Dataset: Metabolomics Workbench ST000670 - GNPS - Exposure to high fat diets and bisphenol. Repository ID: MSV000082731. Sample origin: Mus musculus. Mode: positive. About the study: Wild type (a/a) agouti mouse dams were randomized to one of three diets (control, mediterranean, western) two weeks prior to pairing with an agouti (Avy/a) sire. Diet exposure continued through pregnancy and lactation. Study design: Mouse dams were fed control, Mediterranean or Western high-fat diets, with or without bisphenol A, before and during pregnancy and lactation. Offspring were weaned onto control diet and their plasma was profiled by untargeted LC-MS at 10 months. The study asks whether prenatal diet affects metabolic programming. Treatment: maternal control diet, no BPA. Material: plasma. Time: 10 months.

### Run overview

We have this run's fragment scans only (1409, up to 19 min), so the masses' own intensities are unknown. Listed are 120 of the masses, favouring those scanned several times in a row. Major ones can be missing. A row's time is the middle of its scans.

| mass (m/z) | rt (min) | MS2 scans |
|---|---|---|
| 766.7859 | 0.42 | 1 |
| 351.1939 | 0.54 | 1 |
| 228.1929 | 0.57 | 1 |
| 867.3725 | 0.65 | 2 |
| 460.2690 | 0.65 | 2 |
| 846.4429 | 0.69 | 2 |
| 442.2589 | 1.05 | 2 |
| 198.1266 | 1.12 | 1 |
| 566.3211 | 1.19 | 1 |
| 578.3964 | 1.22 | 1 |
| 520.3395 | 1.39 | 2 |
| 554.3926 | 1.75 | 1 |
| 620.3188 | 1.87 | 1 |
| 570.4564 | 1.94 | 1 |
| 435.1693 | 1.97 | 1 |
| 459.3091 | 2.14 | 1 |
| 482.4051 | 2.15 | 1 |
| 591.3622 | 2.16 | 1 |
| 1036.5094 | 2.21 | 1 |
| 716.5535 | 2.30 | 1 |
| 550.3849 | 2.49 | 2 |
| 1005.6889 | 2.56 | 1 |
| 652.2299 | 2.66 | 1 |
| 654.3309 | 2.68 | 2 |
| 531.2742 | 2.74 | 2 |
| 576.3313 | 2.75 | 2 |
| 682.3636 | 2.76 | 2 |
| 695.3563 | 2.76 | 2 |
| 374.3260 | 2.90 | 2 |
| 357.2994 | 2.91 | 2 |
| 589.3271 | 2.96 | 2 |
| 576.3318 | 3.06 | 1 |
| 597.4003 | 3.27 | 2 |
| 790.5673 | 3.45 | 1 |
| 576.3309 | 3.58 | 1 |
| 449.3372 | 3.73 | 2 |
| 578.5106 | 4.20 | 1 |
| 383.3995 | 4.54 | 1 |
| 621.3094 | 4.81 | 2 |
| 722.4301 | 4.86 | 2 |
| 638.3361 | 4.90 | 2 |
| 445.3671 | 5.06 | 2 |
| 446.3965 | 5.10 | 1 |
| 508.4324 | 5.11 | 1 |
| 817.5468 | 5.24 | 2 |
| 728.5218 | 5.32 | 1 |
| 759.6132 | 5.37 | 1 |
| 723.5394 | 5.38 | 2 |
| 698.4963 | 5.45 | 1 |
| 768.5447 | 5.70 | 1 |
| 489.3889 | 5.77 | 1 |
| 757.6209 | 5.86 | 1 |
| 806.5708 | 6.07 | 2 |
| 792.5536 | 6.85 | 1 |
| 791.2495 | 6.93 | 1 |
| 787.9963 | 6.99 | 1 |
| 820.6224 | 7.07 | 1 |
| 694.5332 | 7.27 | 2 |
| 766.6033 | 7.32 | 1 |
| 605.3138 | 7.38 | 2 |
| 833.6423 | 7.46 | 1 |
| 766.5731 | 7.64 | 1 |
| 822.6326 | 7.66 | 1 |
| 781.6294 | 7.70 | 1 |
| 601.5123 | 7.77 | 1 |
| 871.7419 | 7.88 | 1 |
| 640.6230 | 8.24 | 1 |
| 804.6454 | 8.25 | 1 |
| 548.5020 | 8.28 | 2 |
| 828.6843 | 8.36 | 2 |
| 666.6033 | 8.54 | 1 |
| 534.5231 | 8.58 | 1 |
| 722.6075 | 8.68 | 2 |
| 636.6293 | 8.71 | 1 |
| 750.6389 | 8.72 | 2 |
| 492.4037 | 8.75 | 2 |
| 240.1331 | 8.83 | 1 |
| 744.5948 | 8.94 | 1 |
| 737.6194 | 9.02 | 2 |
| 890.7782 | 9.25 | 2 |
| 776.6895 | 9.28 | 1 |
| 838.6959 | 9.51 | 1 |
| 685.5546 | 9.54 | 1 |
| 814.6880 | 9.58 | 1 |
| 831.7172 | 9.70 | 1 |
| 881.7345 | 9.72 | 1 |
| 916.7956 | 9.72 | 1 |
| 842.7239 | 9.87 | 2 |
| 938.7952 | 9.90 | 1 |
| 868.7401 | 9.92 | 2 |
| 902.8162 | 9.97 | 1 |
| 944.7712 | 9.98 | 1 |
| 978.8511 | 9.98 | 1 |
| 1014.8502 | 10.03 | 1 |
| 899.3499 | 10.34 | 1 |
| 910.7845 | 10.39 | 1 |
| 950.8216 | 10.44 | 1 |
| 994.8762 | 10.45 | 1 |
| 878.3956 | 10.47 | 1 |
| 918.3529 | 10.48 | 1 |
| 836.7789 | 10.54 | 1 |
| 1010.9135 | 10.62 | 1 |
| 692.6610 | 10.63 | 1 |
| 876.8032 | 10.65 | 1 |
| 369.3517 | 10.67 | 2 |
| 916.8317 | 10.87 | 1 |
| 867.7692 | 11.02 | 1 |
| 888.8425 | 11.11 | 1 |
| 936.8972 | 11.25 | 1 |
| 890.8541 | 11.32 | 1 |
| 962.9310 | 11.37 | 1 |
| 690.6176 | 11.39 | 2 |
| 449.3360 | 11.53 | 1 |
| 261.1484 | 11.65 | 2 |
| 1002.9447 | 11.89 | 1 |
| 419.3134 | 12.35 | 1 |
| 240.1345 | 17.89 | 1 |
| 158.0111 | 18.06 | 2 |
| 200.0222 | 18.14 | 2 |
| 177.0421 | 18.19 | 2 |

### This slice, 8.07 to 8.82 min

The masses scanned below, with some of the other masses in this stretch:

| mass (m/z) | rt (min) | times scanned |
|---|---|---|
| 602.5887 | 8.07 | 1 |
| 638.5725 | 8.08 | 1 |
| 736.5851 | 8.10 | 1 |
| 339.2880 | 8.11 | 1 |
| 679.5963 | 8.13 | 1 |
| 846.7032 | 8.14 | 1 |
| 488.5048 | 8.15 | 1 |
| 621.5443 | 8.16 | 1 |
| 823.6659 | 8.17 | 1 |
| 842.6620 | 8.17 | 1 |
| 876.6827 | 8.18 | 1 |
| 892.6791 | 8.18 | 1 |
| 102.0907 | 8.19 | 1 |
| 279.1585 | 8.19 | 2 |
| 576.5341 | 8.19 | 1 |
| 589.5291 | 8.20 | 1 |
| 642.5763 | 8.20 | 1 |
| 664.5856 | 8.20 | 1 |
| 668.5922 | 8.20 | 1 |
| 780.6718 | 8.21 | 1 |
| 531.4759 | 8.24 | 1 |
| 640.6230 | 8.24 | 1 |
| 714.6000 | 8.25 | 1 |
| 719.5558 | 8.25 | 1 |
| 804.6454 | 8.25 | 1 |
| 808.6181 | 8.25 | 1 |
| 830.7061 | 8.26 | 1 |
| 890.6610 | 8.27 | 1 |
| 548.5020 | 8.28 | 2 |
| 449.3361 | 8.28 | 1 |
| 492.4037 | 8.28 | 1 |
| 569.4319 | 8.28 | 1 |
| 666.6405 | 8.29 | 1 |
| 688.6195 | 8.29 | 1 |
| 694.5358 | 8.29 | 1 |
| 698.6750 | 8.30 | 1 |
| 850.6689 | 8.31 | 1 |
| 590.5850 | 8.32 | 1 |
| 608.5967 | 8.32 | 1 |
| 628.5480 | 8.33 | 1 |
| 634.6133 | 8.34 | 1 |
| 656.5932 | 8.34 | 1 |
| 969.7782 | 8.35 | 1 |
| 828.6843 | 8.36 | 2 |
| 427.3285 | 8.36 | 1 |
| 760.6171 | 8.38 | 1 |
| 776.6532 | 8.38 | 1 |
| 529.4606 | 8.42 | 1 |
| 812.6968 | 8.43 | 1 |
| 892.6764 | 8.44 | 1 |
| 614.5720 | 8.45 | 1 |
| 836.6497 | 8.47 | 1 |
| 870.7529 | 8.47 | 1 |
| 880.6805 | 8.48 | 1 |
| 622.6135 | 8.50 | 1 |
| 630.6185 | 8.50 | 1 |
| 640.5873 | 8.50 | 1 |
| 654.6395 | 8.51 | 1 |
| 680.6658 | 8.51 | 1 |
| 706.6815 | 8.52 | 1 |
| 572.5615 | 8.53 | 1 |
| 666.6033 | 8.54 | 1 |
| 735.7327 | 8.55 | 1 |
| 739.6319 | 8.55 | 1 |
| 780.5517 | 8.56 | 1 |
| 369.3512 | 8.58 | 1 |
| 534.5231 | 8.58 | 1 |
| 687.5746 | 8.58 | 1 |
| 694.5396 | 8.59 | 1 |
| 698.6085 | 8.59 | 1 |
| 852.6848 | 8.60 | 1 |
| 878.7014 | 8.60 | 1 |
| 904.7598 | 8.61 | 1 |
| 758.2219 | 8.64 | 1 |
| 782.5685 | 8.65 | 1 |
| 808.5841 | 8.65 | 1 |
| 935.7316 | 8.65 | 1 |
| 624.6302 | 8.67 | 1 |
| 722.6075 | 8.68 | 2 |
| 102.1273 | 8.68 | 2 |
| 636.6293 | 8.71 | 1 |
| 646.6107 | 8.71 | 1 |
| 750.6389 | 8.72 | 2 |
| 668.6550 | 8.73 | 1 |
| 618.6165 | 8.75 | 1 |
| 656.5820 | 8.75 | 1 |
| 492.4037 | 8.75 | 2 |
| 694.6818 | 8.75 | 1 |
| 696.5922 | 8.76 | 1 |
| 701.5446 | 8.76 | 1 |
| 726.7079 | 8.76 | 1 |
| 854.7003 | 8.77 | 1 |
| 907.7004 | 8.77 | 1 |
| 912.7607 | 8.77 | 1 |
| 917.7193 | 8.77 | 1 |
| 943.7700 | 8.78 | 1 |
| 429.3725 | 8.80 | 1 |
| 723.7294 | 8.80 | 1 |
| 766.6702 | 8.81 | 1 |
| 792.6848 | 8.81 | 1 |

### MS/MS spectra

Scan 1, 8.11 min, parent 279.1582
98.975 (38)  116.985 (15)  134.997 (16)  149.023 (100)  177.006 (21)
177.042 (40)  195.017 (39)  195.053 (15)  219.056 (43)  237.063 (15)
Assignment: Ion formula C16H23O4+; adduct and structure open. May be an in-source fragment. Some main peaks are unassigned, so the spectrum may be mixed.

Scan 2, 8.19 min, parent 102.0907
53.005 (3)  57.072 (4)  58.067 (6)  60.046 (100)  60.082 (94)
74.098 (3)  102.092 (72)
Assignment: Tentative composition C5H12NO+.

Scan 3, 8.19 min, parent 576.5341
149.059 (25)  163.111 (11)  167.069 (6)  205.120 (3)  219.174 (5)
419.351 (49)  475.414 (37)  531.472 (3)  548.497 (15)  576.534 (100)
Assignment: C37H70NO3+; most likely C37H66O3 as [M+NH4]+. No structure assigned. Confidence 0.77.
Chance of each structure for C37H66O3 [M+NH4]+: icosyl 3-(3,5-ditert-butyl-4-hydroxyphenyl)propanoate, CCCCCCCCCCCCCCCCCCCCOC(=O)CCc1cc(C(C)(C)C)c(O)c(C(C)(C)C)c1, p=0.44; something else, p=0.56
Peak assignments: 149.059 C9H9O2+; 163.111 C11H15O+; 167.069 C9H11O3+; 205.120 C13H17O2+; 219.174 C15H23O+; 419.351 C27H47O3+; 475.414 C31H55O3+; 531.472 C35H63O3+ (C2H7N lost); 576.534 precursor

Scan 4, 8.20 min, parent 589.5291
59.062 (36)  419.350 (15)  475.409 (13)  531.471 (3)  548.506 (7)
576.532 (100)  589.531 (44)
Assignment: Ion formula C37H69N2O3+; adduct and structure open. Another ion of the same compound would help confirm this. Some main peaks are unassigned, so the spectrum may be mixed.

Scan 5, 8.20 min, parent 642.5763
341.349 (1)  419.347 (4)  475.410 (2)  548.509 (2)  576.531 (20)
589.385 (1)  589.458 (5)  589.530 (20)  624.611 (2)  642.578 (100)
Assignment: Candidate ion formulas, none certain: C37H76N3O5+ 0.10. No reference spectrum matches.

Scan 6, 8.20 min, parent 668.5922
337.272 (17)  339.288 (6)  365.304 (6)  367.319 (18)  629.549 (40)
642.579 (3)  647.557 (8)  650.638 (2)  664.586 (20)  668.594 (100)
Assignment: Ion formula C42H79NNaO3+; adduct and structure open. This scan alone may not settle the call.

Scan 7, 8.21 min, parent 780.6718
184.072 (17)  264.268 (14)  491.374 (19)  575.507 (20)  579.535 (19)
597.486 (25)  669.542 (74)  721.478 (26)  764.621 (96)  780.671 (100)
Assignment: Tentative composition C47H90NO7+.

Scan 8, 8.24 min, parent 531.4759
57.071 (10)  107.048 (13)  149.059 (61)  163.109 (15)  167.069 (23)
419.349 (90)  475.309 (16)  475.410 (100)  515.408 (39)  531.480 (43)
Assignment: [M+H]+ of C35H62O3; probably Irganox 1076, CCCCCCCCCCCCCCCCCCOC(=O)CCc1cc(C(C)(C)C)c(O)c(C(C)(C)C)c1 or a near isomer. Confidence 0.75. Likely class: Fatty Acyls.
Peak assignments: 107.048 C7H7O+; 149.059 C9H9O2+; 167.069 C9H11O3+; 419.349 C27H47O3+; 475.410 C31H55O3+ (C4H8 lost); 531.480 precursor

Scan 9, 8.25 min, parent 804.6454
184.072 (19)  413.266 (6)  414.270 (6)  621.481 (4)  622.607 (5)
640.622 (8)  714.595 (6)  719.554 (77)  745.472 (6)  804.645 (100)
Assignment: A weak lead: PC 37:0, C45H90NO8P, [M+H]+. Confidence 0.59.
Peak assignments: 184.072 C5H15NO4P+; 621.481 C34H70O7P+; 640.622 C40H82NO4+; 714.595 C45H81NO3P+; 719.554 C40H80O8P+ (C5H11N lost); 804.645 precursor

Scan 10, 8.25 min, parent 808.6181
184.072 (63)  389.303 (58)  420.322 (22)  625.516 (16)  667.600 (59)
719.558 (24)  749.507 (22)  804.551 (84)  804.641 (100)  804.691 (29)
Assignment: Tentative composition C47H87NO7P+. This scan alone may not settle the call. Confidence 0.70.
Peak assignments: 184.072 C5H15NO4P+; 389.303 C25H41O3+; 420.322 C22H47NO4P+; 667.600 C45H79O3+; 719.558 C43H78NO5P+•

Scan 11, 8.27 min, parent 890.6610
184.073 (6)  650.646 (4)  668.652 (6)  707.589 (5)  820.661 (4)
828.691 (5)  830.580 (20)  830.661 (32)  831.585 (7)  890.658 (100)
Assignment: Tentative composition C50H94NNaO8P+. Confidence 0.52.
Peak assignments: 650.646 C42H84NO3+; 668.652 C42H86NO4+; 890.658 precursor

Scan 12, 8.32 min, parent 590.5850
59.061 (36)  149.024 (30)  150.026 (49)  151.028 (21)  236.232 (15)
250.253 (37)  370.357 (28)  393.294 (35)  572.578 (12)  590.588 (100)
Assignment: Tentative composition C39H76NO2+. Another ion of the same compound would help confirm this.

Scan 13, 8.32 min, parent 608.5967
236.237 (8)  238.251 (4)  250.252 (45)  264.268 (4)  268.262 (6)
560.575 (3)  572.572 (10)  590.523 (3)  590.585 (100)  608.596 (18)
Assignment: Ion formula C39H78NO3+; adduct and structure open. Confidence 1.00.
Peak assignments: 236.237 C16H30N+; 238.251 C16H32N+; 250.252 C17H32N+; 264.268 C18H34N+; 268.262 C17H34NO+; 572.572 C39H74NO+ (2 H2O lost); 590.585 C39H76NO2+ (H2O lost); 608.596 precursor

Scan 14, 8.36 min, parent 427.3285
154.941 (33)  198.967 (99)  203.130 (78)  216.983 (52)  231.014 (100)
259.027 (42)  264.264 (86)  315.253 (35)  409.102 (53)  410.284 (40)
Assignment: No formula scored well. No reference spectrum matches.

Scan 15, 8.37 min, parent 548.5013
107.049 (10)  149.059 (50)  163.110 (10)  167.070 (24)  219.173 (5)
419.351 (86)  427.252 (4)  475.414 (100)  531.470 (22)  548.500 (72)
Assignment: Appears at about the same time as scan 8, and the two masses fit one molecule, C35H62O3, as [M+H]+ there and [M+NH4]+ here. [M+NH4]+ of C35H62O3; probably Irganox 1076, CCCCCCCCCCCCCCCCCCOC(=O)CCc1cc(C(C)(C)C)c(O)c(C(C)(C)C)c1 or a near isomer. Confidence 0.77.
Peak assignments: 107.049 C7H7O+; 149.059 C9H9O2+; 167.070 C9H11O3+; 219.173 C15H23O+; 419.351 C27H47O3+; 475.414 C31H55O3+ (C4H11N lost); 548.500 precursor

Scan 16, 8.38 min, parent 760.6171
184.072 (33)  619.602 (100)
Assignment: Ion formula C43H87NO7P+; adduct and structure open. Confidence 0.94. Likely class: Glycerophospholipids.
Peak assignments: 184.072 C5H15NO4P+; 619.602 C41H79O3+

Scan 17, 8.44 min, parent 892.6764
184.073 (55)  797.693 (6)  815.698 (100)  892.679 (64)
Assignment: phosphatidylcholine; PC 44:5; C52H94NO8P; [M+H]+.
Peak assignments: 184.073 C5H15NO4P+; 892.679 precursor

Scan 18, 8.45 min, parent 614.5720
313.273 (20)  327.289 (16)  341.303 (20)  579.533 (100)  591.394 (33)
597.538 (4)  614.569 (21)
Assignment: Lipid: DG 34:0 (C37H72O5, [M+NH4]+).
Peak assignments: 313.273 C19H37O3+; 327.289 C20H39O3+; 341.303 C21H41O3+; 579.533 C37H71O4+ (H2O + NH3 lost); 614.569 precursor

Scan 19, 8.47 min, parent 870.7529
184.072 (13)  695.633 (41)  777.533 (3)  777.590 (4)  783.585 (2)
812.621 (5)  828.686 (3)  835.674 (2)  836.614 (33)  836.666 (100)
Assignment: Tentative composition C55H100NO6+. Some main peaks are unassigned, so the spectrum may be mixed.

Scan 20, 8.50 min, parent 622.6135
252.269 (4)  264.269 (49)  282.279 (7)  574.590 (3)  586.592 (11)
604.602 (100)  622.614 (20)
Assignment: Fragments are those of a ceramide. Mass fits Cer 18:1;O2/22:0, C40H79NO3, as [M+H]+.
Peak assignments: 252.269 C17H34N+; 264.269 C18H34N+; 282.279 C18H36NO+; 586.592 C40H76NO+ (2 H2O lost); 604.602 C40H78NO2+ (H2O lost); 622.614 precursor

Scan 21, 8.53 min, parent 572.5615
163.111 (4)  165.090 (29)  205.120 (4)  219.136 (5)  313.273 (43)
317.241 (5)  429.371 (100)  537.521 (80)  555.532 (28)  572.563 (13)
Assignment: Tentative composition C35H74NO4+. Confidence 0.56.
Peak assignments: 163.111 C11H15O+; 313.273 C19H37O3+; 537.521 C35H69O3+ (H2O + NH3 lost); 555.532 C35H71O4+ (NH3 lost); 572.563 precursor

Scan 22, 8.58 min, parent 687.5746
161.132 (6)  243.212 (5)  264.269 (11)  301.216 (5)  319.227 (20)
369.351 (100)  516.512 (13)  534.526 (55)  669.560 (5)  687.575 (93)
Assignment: C47H75O3+; most likely C47H74O3 as [M+H]+. No structure assigned. Confidence 0.70. Likely class: Steroids and steroid derivatives. This scan alone may not settle the call.
Chance of each structure for C47H74O3 [M+H]+: CCC(CCCC(CC)C(=O)CC(=O)OC1CCC2(C)C(=CCC3C2CCC2(C)C(C(C)CCCC(C)C)CCC32)C1)CCc1ccccc1, p=0.09; something else, p=0.91
Peak assignments: 161.132 C12H17+; 243.212 C18H27+; 301.216 C20H29O2+; 319.227 C20H31O3+; 369.351 C27H45+; 669.560 C47H73O2+ (H2O lost); 687.575 precursor

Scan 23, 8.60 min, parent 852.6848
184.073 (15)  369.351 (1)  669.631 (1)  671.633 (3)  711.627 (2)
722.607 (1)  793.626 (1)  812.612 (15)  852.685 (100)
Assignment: [M+H]+ of PC O-42:4, C50H94NO7P (rule-based lipid annotation). Only the total of carbons and double bonds is known.
Peak assignments: 184.073 C5H15NO4P+; 369.351 C27H45+; 671.633 C45H83O3+; 711.627 C47H83O4+; 852.685 precursor

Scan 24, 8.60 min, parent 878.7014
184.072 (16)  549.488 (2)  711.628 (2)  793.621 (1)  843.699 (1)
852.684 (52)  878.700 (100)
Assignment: Likely the lipid PC O-44:5 (C52H96NO7P, [M+H]+). Confidence 0.83.
Peak assignments: 184.072 C5H15NO4P+; 852.684 C50H95NO7P+ (C2H2 lost); 878.700 precursor

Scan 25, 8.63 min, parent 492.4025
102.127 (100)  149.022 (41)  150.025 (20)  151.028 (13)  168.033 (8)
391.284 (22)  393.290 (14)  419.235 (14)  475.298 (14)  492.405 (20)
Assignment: Tentative composition C30H54NO4+. Confidence 0.62.
Peak assignments: 149.022 C8H5O3+; 391.284 C24H39O4+; 492.405 precursor

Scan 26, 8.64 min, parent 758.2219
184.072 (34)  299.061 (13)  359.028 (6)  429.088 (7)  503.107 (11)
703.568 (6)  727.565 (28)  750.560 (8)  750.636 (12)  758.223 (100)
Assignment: Likely siloxane background ion. This scan alone may not settle the call. Confidence 0.93.

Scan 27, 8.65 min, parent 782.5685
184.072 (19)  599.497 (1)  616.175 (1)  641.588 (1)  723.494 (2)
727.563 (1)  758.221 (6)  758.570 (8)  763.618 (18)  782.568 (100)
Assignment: C44H81NO8P+; most likely C44H80NO8P as [M+H]+. No structure assigned.

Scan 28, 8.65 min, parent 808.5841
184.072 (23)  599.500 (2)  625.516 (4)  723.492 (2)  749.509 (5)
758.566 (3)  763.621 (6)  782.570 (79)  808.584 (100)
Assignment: Ion formula C44H84NNaO8P+; adduct and structure open.

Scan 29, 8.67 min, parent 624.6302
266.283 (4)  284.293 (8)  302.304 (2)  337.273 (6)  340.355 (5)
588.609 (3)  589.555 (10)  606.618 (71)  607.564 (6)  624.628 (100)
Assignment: Cer 40:0;O2, C40H81NO3, [M+H]+ (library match).
Peak assignments: 266.283 C18H36N+; 284.293 C18H38NO+; 302.304 C18H40NO2+; 340.355 C22H46NO+; 588.609 C40H78NO+ (2 H2O lost); 606.618 C40H80NO2+ (H2O lost); 624.628 precursor

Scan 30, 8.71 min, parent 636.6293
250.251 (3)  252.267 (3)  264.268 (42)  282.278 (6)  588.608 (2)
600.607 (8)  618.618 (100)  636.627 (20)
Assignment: The fragments point to ceramide: Cer 18:1;O2/23:0, C41H81NO3, [M+H]+.
Peak assignments: 264.268 C18H34N+; 282.278 C18H36NO+; 600.607 C41H78NO+ (2 H2O lost); 618.618 C41H80NO2+ (H2O lost); 636.627 precursor

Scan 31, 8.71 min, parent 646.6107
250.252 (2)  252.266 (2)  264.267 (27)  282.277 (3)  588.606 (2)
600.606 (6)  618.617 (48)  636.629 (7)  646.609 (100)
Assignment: Comes out with scan 29, and the two masses fit one molecule, C40H81NO3, as [M+H]+ there and [M+Na]+ here. A weak lead: Cer 40:0;O2, C40H81NO3, [M+Na]+. Another ion of the same compound would help confirm this. Confidence 0.58.
Peak assignments: 252.266 C17H34N+; 282.277 C18H36NO+; 600.606 C39H79NNaO+ (CH2O2 lost); 618.617 C39H81NNaO2+ (CO lost); 646.609 precursor

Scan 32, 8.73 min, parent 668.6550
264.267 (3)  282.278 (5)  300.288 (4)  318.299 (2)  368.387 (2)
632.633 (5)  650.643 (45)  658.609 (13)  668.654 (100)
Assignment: A weak lead: Cer 42:0;O3, C42H85NO4, [M+H]+. Confidence 0.65.
Peak assignments: 264.267 C18H34N+; 282.278 C18H36NO+; 300.288 C18H38NO2+; 318.299 C18H40NO3+; 368.387 C24H50NO+; 632.633 C42H82NO2+ (2 H2O lost); 650.643 C42H84NO3+ (H2O lost); 668.654 precursor

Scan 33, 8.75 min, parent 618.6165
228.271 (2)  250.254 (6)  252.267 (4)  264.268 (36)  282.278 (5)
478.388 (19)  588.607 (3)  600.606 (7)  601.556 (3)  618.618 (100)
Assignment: Elutes with scan 30, and the two masses fit one molecule, C41H81NO3, as [M+H]+ there and [M+H-H2O]+ here. The ion is then C41H80NO2+.
Peak assignments: 250.254 C17H32N+; 252.267 C17H34N+; 264.268 C18H34N+; 282.278 C18H36NO+; 588.607 C40H78NO+ (CH2O lost); 600.606 C41H78NO+ (H2O lost); 618.618 precursor

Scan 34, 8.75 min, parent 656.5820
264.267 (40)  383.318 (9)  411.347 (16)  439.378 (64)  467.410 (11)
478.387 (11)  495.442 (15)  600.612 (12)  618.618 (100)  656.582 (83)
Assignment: Ion formula C39H78NO6+; adduct and structure open. Confidence 0.97.
Peak assignments: 264.267 C18H34N+; 411.347 C25H47O4+; 439.378 C27H51O4+; 467.410 C29H55O4+; 495.442 C31H59O4+; 656.582 precursor

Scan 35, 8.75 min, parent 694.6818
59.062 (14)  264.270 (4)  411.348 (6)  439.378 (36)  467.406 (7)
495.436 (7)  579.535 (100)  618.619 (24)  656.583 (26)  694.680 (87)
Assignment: Likely inorganic or metal-containing ion. This scan alone may not settle the call. Confidence 0.78.

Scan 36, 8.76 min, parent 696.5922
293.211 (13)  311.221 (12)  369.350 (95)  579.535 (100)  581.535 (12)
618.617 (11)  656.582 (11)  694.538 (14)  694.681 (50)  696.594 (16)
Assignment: Tentative composition C45H78NO4+. Confidence 0.80.
Peak assignments: 293.211 C18H29O3+; 311.221 C18H31O4+; 369.350 C27H45+; 579.535 C37H71O4+; 696.594 precursor

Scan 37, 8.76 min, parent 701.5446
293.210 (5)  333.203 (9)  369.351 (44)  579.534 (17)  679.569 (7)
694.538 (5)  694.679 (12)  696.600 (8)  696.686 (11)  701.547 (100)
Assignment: Tentative composition C45H74NaO4+. Another ion of the same compound would help confirm this. Confidence 0.78.

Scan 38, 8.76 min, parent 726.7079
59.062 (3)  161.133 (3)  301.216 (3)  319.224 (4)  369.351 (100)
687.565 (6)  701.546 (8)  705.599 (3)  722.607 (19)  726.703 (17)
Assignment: Tentatively CCCCCCCCCCCCCCCCCCCCCC(=O)OC1CCC2(C)C(=CCC3C2CCC2(C)C(C(C)CCCC(C)C)CCC32)C1 or a related isomer (C49H88O2, [M+NH4]+). This scan alone may not settle the call. Confidence 0.60.
Peak assignments: 369.351 C27H45+; 726.703 precursor

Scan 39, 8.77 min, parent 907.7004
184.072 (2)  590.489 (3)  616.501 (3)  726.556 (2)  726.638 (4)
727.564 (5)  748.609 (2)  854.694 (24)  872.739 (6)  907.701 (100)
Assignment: Tentative composition C55H96NaO8+.

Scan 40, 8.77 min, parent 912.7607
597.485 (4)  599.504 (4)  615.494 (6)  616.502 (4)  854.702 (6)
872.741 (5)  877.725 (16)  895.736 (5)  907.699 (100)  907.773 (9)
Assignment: Tentative composition C57H102NO7+. This scan alone may not settle the call.

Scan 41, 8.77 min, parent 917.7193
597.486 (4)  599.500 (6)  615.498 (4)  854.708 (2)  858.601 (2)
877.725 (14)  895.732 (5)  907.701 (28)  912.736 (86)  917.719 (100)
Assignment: Tentative composition C57H98NaO7+. Another ion of the same compound would help confirm this.

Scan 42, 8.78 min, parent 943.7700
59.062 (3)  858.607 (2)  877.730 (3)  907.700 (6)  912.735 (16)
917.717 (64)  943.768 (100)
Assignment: Tentative composition C57H103N2O8+. Another ion of the same compound would help confirm this.

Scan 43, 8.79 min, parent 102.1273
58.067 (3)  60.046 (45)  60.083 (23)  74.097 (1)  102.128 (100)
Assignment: Tentative composition C6H16N+. May be an in-source fragment.

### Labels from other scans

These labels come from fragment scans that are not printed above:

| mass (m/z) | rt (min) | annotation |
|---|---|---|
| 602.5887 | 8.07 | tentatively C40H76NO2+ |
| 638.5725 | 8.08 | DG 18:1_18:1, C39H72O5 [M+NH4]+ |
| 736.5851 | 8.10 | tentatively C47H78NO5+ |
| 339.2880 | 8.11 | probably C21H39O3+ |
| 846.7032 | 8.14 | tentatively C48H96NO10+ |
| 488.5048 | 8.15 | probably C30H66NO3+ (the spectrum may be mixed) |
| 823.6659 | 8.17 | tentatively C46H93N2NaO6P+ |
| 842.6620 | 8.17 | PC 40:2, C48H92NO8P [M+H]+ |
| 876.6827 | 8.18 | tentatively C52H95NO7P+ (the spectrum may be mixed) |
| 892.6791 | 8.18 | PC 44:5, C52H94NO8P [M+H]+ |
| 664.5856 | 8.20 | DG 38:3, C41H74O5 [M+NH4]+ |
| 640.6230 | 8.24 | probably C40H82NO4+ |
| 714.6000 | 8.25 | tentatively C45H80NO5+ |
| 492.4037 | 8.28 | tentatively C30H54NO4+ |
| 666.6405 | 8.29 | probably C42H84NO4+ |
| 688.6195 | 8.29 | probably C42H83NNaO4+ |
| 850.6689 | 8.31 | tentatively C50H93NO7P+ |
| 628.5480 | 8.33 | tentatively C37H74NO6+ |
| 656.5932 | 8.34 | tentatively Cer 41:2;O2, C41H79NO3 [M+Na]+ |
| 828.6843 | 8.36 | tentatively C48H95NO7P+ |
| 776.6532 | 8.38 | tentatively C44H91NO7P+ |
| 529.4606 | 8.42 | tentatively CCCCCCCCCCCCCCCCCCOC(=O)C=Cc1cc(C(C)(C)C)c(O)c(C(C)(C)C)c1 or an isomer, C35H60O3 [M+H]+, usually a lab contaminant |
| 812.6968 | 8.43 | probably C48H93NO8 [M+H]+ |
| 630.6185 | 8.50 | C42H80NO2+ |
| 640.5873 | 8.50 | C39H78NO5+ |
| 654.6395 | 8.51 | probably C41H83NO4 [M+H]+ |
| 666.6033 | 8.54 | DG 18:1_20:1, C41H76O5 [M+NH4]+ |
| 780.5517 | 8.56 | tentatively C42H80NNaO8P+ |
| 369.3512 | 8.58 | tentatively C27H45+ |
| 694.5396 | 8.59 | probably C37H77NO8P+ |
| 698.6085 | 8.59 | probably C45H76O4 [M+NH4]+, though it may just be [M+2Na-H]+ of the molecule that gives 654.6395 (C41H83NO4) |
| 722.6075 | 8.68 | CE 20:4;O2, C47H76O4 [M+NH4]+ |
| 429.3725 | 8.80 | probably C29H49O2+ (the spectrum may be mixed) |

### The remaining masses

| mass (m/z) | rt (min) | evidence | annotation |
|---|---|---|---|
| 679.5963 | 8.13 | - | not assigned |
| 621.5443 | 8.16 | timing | probably [M+H]+ of the molecule that gives 638.5725 (DG 18:1_18:1) |
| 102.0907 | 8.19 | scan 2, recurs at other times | tentatively C5H12NO+ (perhaps background, or a peak's tail) |
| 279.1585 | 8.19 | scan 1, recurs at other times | probably C16H23O4+ (the spectrum may be mixed) (perhaps background, or a peak's tail) |
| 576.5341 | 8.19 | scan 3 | probably C37H66O3 [M+NH4]+ |
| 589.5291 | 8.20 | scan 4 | probably C37H69N2O3+ (the spectrum may be mixed) |
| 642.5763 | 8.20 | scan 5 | not assigned |
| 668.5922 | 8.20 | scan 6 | probably C42H79NNaO3+ |
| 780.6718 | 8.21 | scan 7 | tentatively C47H90NO7+ |
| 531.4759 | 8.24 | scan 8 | likely Irganox 1076 or an isomer, C35H62O3 [M+H]+, usually a lab contaminant |
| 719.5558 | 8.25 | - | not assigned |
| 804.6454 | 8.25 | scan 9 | tentatively PC 37:0, C45H90NO8P [M+H]+ |
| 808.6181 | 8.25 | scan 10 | tentatively C47H87NO7P+ |
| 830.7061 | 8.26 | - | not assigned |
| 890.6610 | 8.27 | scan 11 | tentatively C50H94NNaO8P+ |
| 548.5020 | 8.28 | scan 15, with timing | probably [M+NH4]+ of the molecule that gives 531.4759 (likely Irganox 1076 or an isomer), usually a lab contaminant |
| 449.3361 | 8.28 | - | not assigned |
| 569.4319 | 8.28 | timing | probably [M+K]+ of the molecule that gives 531.4759 (likely Irganox 1076 or an isomer), usually a lab contaminant |
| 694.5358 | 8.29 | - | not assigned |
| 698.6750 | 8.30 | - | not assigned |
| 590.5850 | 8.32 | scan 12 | tentatively C39H76NO2+ |
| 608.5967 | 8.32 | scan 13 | C39H78NO3+ |
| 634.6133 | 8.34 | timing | probably [M+H]+ of the molecule that gives 656.5932 (tentatively Cer 41:2;O2) |
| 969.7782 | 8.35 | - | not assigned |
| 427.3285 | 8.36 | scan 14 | not assigned |
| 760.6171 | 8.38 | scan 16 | C43H87NO7P+ |
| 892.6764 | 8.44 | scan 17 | PC 44:5, C52H94NO8P [M+H]+ |
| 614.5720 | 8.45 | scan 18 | DG 34:0, C37H72O5 [M+NH4]+ |
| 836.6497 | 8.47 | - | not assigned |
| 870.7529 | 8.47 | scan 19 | tentatively C55H100NO6+ (the spectrum may be mixed) |
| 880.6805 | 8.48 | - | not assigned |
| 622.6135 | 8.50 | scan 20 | Cer 18:1;O2/22:0, C40H79NO3 [M+H]+ |
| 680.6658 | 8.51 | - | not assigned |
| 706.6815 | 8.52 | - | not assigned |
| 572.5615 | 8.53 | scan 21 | tentatively C35H74NO4+ |
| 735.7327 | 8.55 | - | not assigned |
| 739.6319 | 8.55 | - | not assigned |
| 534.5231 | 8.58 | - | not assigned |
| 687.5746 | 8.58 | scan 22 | probably C47H74O3 [M+H]+ |
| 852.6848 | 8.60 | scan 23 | PC O-42:4, C50H94NO7P [M+H]+ |
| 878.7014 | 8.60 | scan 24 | likely PC O-44:5, C52H96NO7P [M+H]+ |
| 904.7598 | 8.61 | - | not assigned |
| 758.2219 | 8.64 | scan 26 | probably a siloxane background ion |
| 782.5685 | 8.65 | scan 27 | probably C44H80NO8P [M+H]+ |
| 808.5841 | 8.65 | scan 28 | probably C44H84NNaO8P+ |
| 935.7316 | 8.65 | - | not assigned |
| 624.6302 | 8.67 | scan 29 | putatively Cer 40:0;O2, C40H81NO3 [M+H]+ |
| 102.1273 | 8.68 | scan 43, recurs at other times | tentatively C6H16N+ (perhaps background, or a peak's tail) |
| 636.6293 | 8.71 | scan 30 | Cer 18:1;O2/23:0, C41H81NO3 [M+H]+ |
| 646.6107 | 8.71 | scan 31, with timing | probably [M+Na]+ of the molecule that gives 624.6302 (putatively Cer 40:0;O2) |
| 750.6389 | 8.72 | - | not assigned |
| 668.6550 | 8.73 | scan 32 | tentatively Cer 42:0;O3, C42H85NO4 [M+H]+ |
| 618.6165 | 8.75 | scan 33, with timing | probably [M+H-H2O]+ of the molecule that gives 636.6293 (Cer 18:1;O2/23:0) |
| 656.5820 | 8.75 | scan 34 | C39H78NO6+ |
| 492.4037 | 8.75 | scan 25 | tentatively C30H54NO4+ |
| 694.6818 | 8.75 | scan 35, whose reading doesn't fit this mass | not assigned |
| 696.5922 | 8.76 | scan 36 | tentatively C45H78NO4+ |
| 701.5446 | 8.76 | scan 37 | tentatively C45H74NaO4+ |
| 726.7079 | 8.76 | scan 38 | tentatively CCCCCCCCCCCCCCCCCCCCCC(=O)OC1CCC2(C)C(=CCC3C2CCC2(C)C(C(C)CCCC(C)C)CCC32)C1 or an isomer, C49H88O2 [M+NH4]+ |
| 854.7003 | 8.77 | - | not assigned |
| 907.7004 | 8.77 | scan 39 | tentatively C55H96NaO8+ |
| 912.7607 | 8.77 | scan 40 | tentatively C57H102NO7+ |
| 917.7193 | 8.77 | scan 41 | tentatively C57H98NaO7+ |
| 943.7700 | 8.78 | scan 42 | tentatively C57H103N2O8+ |
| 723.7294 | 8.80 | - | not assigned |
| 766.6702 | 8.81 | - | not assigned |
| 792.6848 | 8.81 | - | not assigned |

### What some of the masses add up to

- At 8.08 min, 2 masses probably come from one molecule, DG 18:1_18:1 (C39H72O5): 638.5725 [M+NH4]+ and 621.5443 [M+H]+.
- At 8.24 min, 3 masses probably come from one molecule, likely Irganox 1076 or an isomer (C35H62O3), usually a lab contaminant: 531.4759 [M+H]+, 548.5020 [M+NH4]+ and 569.4319 [M+K]+.
- At 8.34 min, 2 masses probably come from one molecule, tentatively Cer 41:2;O2 (C41H79NO3): 656.5932 [M+Na]+ and 634.6133 [M+H]+.
- At 8.67 min, 2 masses probably come from one molecule, putatively Cer 40:0;O2 (C40H81NO3): 624.6302 [M+H]+ and 646.6107 [M+Na]+.
- At 8.71 min, 2 masses probably come from one molecule, Cer 18:1;O2/23:0 (C41H81NO3): 636.6293 [M+H]+ and 618.6165 [M+H-H2O]+.